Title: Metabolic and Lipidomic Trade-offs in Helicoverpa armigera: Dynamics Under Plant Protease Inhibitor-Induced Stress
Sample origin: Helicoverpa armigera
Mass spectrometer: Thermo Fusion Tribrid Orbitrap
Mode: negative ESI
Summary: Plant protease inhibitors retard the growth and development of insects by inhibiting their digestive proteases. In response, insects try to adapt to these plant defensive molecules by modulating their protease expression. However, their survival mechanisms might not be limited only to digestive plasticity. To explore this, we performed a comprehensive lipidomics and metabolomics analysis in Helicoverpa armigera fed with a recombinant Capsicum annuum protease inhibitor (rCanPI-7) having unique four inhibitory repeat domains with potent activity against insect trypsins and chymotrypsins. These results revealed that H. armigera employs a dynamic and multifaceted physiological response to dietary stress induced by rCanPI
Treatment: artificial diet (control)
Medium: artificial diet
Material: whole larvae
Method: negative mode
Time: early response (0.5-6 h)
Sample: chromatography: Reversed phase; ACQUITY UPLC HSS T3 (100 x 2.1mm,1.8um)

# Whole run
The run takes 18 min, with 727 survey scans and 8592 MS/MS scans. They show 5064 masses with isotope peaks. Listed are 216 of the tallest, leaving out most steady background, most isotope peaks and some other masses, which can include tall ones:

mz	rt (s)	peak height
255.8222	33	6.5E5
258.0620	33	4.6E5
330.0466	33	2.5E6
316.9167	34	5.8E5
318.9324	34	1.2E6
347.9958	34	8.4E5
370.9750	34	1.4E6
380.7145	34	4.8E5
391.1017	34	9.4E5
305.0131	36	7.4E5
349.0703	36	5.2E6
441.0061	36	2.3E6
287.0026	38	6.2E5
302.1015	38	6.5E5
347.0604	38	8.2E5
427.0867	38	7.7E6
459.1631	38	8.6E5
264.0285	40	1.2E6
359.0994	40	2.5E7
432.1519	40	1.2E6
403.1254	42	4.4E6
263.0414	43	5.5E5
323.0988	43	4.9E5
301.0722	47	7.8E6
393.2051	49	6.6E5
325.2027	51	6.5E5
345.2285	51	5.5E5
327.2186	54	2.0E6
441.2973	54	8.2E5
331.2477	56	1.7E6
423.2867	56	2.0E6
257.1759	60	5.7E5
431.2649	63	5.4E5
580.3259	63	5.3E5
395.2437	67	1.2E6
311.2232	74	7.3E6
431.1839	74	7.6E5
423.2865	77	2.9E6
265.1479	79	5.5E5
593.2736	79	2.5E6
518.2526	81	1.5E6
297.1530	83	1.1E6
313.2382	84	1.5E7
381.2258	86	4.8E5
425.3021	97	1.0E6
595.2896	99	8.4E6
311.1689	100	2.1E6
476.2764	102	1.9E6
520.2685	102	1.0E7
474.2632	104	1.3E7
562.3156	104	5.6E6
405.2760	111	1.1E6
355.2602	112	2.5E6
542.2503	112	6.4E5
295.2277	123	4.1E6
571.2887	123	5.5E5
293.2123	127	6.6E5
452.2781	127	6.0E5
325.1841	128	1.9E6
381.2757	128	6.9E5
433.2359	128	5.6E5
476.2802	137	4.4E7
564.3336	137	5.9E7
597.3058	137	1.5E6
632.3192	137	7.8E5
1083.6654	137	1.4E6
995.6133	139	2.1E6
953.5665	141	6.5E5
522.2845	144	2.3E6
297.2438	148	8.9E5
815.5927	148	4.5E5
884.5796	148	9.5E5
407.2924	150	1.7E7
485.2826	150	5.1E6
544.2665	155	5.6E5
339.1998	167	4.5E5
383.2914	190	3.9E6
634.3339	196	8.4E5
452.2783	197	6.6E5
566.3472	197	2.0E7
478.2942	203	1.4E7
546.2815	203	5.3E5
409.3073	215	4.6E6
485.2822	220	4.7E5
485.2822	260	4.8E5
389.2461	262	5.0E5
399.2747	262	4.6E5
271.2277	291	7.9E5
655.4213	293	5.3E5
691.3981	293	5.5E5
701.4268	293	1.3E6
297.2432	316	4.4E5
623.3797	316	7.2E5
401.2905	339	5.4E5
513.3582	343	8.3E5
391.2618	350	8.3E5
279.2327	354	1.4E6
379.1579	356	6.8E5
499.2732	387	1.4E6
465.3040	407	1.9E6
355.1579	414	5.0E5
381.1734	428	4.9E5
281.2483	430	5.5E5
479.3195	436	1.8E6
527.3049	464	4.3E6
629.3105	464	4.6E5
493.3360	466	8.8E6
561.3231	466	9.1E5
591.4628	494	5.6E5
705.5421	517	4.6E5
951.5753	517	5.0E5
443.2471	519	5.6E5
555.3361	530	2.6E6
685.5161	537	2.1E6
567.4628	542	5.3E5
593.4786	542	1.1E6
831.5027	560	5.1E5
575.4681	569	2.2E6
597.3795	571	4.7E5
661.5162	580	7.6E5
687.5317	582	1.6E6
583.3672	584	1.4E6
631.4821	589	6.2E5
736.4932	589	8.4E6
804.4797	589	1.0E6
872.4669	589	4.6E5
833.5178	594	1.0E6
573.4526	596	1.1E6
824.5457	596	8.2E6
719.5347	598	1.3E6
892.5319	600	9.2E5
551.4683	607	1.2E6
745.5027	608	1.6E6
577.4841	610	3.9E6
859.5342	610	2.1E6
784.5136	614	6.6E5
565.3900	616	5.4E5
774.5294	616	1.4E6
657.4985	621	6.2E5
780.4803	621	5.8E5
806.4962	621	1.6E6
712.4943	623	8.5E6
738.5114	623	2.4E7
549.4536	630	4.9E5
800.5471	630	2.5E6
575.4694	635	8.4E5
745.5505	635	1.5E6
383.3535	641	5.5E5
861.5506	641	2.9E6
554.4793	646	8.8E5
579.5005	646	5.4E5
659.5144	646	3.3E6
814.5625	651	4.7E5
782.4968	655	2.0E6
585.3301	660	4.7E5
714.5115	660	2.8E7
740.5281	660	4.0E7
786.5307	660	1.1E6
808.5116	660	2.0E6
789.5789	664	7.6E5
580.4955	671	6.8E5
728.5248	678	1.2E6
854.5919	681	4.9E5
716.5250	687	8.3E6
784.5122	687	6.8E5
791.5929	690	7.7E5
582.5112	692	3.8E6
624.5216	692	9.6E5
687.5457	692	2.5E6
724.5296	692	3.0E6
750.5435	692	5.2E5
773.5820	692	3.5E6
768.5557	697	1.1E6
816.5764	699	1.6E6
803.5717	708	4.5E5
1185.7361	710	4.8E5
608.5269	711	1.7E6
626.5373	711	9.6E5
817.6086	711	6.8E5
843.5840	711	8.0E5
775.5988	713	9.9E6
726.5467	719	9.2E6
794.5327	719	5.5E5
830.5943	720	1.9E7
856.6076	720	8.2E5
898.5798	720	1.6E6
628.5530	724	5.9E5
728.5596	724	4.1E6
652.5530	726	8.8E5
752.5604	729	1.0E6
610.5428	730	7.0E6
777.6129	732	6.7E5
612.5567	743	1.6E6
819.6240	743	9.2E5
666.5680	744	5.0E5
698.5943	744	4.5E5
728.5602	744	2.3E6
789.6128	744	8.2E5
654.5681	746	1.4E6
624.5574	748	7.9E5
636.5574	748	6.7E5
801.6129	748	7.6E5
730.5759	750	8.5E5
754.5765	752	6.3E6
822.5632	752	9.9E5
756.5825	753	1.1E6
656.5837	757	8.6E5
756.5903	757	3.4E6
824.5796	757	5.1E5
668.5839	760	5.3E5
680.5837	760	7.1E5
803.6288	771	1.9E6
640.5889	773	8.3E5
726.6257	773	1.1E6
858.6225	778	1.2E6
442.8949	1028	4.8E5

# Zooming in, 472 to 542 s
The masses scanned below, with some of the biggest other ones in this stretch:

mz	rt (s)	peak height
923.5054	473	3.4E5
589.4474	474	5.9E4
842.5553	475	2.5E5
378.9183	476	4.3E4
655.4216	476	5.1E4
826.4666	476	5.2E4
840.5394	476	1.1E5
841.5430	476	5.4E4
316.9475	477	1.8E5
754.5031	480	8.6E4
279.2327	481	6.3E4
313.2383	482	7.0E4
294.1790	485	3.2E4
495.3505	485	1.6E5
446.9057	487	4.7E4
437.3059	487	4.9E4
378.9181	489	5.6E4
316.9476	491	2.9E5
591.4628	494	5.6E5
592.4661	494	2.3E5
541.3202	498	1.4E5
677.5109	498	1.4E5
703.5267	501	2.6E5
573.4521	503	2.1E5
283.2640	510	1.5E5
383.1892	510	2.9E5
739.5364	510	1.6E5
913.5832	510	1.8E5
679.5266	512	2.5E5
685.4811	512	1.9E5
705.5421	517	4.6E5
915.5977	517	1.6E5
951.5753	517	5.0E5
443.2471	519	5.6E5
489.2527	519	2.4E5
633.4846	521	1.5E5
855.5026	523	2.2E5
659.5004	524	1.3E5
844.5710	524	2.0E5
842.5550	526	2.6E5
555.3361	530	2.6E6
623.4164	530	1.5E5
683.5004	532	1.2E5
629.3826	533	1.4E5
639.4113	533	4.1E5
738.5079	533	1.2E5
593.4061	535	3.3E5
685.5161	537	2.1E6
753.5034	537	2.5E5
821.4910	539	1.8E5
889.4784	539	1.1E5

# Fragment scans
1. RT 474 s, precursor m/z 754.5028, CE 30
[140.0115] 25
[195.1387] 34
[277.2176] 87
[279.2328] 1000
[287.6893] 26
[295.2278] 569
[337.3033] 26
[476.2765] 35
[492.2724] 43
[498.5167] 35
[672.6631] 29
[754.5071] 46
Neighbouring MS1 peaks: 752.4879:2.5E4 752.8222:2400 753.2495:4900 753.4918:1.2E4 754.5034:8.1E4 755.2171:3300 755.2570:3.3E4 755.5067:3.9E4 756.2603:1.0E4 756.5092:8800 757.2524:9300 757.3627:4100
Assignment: Likely the lipid PE 36:4;O (C41H74NO9P, [M-H]-).
Assigned peaks: 277.2176 = C18H29O2-; 279.2328 = C18H31O2-; 295.2278 = C18H31O3-; 492.2724 = C23H43NO8P-; 754.5071 = precursor

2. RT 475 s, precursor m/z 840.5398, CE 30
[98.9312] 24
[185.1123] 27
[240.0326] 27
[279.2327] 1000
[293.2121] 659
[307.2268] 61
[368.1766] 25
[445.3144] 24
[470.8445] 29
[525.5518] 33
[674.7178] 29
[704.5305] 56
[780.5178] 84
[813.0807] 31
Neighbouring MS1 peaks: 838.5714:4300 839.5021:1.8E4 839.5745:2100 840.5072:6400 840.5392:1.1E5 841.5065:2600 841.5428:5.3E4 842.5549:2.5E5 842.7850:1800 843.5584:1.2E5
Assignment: Likely the lipid PC 36:5;O (C44H78NO9P, [M+HCOO]-).
Assigned peaks: 279.2327 = C18H31O2-; 293.2121 = C18H29O3-; 307.2268 = C19H31O3-; 780.5178 = C43H75NO9P-

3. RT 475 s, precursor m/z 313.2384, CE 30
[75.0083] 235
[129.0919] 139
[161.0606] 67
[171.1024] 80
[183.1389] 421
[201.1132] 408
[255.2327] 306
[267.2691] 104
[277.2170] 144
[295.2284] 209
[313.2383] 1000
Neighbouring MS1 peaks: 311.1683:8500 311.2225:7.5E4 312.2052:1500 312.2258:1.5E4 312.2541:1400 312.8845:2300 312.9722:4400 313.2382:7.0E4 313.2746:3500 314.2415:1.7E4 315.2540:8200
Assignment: Likely the lipid FA 18:1;O2 (C18H34O4, [M-H]-).
Assigned peaks: 75.0083 = C2H3O3-; 129.0919 = C7H13O2-; 171.1024 = C9H15O3-; 183.1389 = C11H19O2-; 201.1132 = C10H17O4-; 255.2327 = C16H31O2-; 277.2170 = C18H29O2-; 295.2284 = C18H31O3-; 313.2383 = precursor

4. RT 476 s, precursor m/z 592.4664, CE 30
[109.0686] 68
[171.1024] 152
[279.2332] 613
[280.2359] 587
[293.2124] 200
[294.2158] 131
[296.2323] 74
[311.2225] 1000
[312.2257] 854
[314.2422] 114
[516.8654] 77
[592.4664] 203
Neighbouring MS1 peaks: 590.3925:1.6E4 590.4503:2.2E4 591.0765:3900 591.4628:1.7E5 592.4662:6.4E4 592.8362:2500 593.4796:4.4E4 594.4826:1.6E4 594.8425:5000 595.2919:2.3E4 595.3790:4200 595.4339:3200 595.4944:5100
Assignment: Ion formula C36H63O6-; adduct and structure open. What was isolated is the M+1 isotope of that ion.

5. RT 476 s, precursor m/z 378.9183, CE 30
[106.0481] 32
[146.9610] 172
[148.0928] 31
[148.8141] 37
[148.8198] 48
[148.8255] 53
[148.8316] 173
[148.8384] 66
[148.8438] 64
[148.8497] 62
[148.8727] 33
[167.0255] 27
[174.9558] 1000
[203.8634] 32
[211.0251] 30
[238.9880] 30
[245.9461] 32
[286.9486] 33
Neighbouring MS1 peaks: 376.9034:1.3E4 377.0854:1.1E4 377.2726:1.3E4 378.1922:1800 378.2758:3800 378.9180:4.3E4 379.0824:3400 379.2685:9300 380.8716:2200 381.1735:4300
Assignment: Likely inorganic or metal-containing ion.

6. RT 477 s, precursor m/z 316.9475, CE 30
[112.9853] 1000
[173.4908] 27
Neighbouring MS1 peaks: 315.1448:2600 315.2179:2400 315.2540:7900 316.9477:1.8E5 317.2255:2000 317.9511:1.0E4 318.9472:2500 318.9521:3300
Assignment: Likely inorganic or metal-containing ion. This scan alone may not settle the call.

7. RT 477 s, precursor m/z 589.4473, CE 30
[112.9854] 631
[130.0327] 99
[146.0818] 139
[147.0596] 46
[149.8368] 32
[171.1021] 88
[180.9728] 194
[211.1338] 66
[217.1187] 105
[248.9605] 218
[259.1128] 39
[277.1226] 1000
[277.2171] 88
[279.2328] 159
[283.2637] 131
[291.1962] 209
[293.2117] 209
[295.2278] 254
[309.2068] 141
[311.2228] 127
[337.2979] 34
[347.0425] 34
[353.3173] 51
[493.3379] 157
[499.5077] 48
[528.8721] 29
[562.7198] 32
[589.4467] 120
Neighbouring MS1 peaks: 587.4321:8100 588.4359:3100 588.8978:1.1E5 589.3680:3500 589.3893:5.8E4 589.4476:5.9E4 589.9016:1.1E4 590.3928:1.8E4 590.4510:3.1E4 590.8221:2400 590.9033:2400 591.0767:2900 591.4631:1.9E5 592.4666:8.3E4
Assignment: Best ion formula, uncertain: C36H61O6-. The spectrum may be mixed.
Assigned peaks: 171.1021 = C9H15O3-; 211.1338 = C12H19O3-; 277.1226 = C19H17O2-; 277.2171 = C18H29O2-; 279.2328 = C18H31O2-; 283.2637 = C18H35O2-; 291.1962 = C18H27O3-; 293.2117 = C18H29O3-; 295.2278 = C18H31O3-; 309.2068 = C18H29O4-; 311.2228 = C18H31O4-; 589.4467 = precursor

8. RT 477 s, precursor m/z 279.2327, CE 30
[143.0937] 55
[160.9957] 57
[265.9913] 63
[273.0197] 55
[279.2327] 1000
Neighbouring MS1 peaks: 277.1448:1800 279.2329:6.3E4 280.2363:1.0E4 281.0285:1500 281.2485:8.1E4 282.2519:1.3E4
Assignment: Best ion formula, uncertain: C18H31O2-. Possibly formed in the source.

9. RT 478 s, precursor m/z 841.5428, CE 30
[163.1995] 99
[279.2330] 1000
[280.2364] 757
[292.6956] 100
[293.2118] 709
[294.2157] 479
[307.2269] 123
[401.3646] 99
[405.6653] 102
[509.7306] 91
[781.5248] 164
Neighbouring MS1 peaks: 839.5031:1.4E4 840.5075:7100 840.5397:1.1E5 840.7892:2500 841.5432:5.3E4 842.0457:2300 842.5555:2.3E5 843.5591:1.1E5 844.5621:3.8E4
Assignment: A weak lead: PC 36:5;O, C44H78NO9P, [M+HCOO]-. What was isolated is the M+1 isotope of that ion.

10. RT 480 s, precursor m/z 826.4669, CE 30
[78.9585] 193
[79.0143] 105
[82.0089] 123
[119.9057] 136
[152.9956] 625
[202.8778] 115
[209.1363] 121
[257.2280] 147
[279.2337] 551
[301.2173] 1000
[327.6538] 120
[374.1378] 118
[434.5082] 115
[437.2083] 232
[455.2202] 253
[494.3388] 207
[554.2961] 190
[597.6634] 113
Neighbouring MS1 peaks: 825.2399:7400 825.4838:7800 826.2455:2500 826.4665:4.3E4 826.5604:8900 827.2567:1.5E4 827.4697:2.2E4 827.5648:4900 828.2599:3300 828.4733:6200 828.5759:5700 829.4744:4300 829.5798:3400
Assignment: Likely the lipid PS 40:10 (C46H70NO10P, [M-H]-).
Assigned peaks: 78.9585 = O3P-; 152.9956 = C3H6O5P-; 257.2280 = C19H29-; 279.2337 = C18H31O2-; 301.2173 = C20H29O2-; 437.2083 = C23H34O6P-; 455.2202 = C23H36O7P-; 494.3388 = C28H49NO4P-

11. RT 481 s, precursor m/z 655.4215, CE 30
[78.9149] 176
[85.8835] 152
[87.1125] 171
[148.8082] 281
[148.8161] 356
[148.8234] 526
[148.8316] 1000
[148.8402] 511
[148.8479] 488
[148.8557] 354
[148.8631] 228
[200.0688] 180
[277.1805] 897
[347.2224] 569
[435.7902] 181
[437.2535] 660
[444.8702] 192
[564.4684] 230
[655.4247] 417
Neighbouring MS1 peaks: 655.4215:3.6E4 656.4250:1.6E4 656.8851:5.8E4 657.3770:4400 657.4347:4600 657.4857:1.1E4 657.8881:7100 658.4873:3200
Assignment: Best ion formula, uncertain: C39H59O8-. This scan alone may not settle the call. Much of the strong signal is not assigned to this ion.

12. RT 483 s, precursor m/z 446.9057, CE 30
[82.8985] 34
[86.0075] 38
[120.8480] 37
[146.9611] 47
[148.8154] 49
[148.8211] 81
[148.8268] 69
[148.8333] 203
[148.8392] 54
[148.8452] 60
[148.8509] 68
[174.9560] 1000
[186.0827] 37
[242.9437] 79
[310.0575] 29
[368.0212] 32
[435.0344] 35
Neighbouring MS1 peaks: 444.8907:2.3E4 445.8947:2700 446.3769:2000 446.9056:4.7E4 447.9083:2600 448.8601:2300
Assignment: Likely inorganic or metal-containing ion.

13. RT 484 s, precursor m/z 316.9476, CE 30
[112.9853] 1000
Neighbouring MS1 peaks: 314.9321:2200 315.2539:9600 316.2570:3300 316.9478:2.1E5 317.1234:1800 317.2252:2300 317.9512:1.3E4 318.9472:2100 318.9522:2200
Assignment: Likely inorganic or metal-containing ion. This scan alone may not settle the call.

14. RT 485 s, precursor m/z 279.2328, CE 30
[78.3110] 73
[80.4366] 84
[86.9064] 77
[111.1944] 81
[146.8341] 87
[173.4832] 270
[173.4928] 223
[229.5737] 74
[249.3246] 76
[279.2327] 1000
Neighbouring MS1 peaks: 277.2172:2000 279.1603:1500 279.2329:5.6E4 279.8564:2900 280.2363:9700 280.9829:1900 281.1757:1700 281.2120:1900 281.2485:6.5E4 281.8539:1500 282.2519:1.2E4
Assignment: Ion formula C18H31O2-; adduct and structure open. This scan alone may not settle the call.

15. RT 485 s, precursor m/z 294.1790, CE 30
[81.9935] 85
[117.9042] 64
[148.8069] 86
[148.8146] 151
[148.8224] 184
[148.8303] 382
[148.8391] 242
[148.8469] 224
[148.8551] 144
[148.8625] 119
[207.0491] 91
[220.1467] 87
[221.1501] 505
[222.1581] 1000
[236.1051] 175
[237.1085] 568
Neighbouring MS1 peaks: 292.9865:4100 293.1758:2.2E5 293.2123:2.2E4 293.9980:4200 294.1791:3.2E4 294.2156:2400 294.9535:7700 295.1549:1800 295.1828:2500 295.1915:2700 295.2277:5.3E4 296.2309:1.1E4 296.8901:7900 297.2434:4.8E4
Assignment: Ion formula C17H25O4-; adduct and structure open. What was isolated is the M+1 isotope of that ion.

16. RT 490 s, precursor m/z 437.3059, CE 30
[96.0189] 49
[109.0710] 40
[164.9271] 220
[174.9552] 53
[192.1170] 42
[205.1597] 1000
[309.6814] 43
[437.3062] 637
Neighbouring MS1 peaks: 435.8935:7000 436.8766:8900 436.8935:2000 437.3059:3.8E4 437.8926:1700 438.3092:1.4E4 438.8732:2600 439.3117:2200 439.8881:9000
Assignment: [M-H]- of C29H42O3; probably (2,4-ditert-butylphenyl) 3,5-ditert-butyl-4-hydroxybenzoate, CC(C)(C)c1ccc(OC(=O)c2cc(C(C)(C)C)c(O)c(C(C)(C)C)c2)c(C(C)(C)C)c1 or a near isomer.
Assigned peaks: 205.1597 = C14H21O-; 437.3062 = precursor
Ranked candidates for C29H42O3 [M-H]-: (2,4-ditert-butylphenyl) 3,5-ditert-butyl-4-hydroxybenzoate, CC(C)(C)c1ccc(OC(=O)c2cc(C(C)(C)C)c(O)c(C(C)(C)C)c2)c(C(C)(C)C)c1: 0.48; not listed: 0.52

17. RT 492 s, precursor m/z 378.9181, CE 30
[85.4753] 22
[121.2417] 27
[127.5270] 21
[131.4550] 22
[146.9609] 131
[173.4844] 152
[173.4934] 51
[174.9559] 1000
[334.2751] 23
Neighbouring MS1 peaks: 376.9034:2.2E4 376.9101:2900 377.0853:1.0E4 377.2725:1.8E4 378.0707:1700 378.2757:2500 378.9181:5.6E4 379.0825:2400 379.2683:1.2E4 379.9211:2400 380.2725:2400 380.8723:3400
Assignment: Likely inorganic or metal-containing ion. This scan alone may not settle the call.

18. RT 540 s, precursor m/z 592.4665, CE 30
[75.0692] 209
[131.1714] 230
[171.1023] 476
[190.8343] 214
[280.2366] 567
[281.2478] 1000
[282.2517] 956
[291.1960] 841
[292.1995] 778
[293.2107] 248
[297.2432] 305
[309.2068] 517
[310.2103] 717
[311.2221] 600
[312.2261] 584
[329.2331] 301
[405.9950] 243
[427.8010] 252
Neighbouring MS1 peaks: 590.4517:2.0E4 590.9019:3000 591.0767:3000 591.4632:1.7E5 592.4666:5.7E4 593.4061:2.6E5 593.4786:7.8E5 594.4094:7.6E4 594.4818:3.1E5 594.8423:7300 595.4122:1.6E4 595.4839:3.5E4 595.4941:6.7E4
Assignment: Ion formula C36H63O6-; adduct and structure open. What was isolated is the M+1 isotope of that ion.

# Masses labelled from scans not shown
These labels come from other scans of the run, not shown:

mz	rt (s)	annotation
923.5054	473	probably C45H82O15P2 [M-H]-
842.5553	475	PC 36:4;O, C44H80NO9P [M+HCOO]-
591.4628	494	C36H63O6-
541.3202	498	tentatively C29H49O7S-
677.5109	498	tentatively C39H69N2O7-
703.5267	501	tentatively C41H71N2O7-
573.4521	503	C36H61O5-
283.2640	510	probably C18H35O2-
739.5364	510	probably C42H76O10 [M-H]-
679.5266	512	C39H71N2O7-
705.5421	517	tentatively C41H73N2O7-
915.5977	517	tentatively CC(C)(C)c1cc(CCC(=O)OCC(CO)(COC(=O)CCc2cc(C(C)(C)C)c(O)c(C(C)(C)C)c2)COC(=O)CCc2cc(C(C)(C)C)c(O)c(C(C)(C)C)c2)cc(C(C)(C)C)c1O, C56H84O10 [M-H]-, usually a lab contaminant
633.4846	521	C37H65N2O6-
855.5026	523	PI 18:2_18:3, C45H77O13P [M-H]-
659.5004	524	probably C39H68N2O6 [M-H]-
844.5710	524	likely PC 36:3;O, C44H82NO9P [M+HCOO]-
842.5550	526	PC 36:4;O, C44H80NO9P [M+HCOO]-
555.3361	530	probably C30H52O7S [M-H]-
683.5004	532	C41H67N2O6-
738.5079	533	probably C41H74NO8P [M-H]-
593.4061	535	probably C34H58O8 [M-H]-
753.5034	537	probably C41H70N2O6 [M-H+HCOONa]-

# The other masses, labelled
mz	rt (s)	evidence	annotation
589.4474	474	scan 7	tentatively C36H61O6- (the spectrum may be mixed)
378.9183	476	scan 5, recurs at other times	probably an inorganic or metal-containing ion (perhaps background, or a peak's tail)
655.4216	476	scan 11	tentatively C39H59O8- (the spectrum may be mixed)
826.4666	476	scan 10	likely PS 40:10, C46H70NO10P [M-H]-
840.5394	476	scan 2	likely PC 36:5;O, C44H78NO9P [M+HCOO]-
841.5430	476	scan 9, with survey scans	probably an isotope peak of 840.5394
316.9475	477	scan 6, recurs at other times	probably an inorganic or metal-containing ion (perhaps background, or a peak's tail)
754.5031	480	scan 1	likely PE 36:4;O, C41H74NO9P [M-H]-
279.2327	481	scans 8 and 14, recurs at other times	tentatively C18H31O2- (perhaps background, or a peak's tail)
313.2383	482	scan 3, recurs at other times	likely FA 18:1;O2, C18H34O4 [M-H]- (perhaps background, or a peak's tail)
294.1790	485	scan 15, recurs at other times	perhaps an isotope peak of C17H25O4- (perhaps background, or a peak's tail)
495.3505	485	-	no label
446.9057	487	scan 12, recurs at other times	probably an inorganic or metal-containing ion (perhaps background, or a peak's tail)
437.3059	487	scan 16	likely (2,4-ditert-butylphenyl) 3,5-ditert-butyl-4-hydroxybenzoate or an isomer, C29H42O3 [M-H]-
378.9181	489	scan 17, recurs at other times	probably an inorganic or metal-containing ion (perhaps background, or a peak's tail)
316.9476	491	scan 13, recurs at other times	probably an inorganic or metal-containing ion (perhaps background, or a peak's tail)
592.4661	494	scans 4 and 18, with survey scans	probably an isotope peak of 591.4628
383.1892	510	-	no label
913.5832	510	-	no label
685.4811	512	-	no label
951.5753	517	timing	probably [M+Cl]- of the molecule that gives 915.5977 (C56H84O10), usually a lab contaminant
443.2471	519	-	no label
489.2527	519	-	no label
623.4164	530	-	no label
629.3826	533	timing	probably [M+Cl]- of the molecule that gives 593.4061 (C34H58O8)
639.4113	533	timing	probably [M+HCOO]- of the molecule that gives 593.4061 (C34H58O8)
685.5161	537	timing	probably [M-H]- of the molecule that gives 753.5034 (C41H70N2O6)
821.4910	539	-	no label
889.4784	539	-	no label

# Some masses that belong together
- At 517 s, 2 masses probably come from one molecule, tentatively CC(C)(C)c1cc(CCC(=O)OCC(CO)(COC(=O)CCc2cc(C(C)(C)C)c(O)c(C(C)(C)C)c2)COC(=O)CCc2cc(C(C)(C)C)c(O)c(C(C)(C)C)c2)cc(C(C)(C)C)c1O (C56H84O10), usually a lab contaminant: 915.5977 [M-H]- and 951.5753 [M+Cl]-.
- At 535 s, 3 masses probably come from one molecule, C34H58O8: 593.4061 [M-H]-, 639.4113 [M+HCOO]- and 629.3826 [M+Cl]-.
- At 537 s, 2 masses probably come from one molecule, C41H70N2O6: 753.5034 [M-H+HCOONa]- and 685.5161 [M-H]-.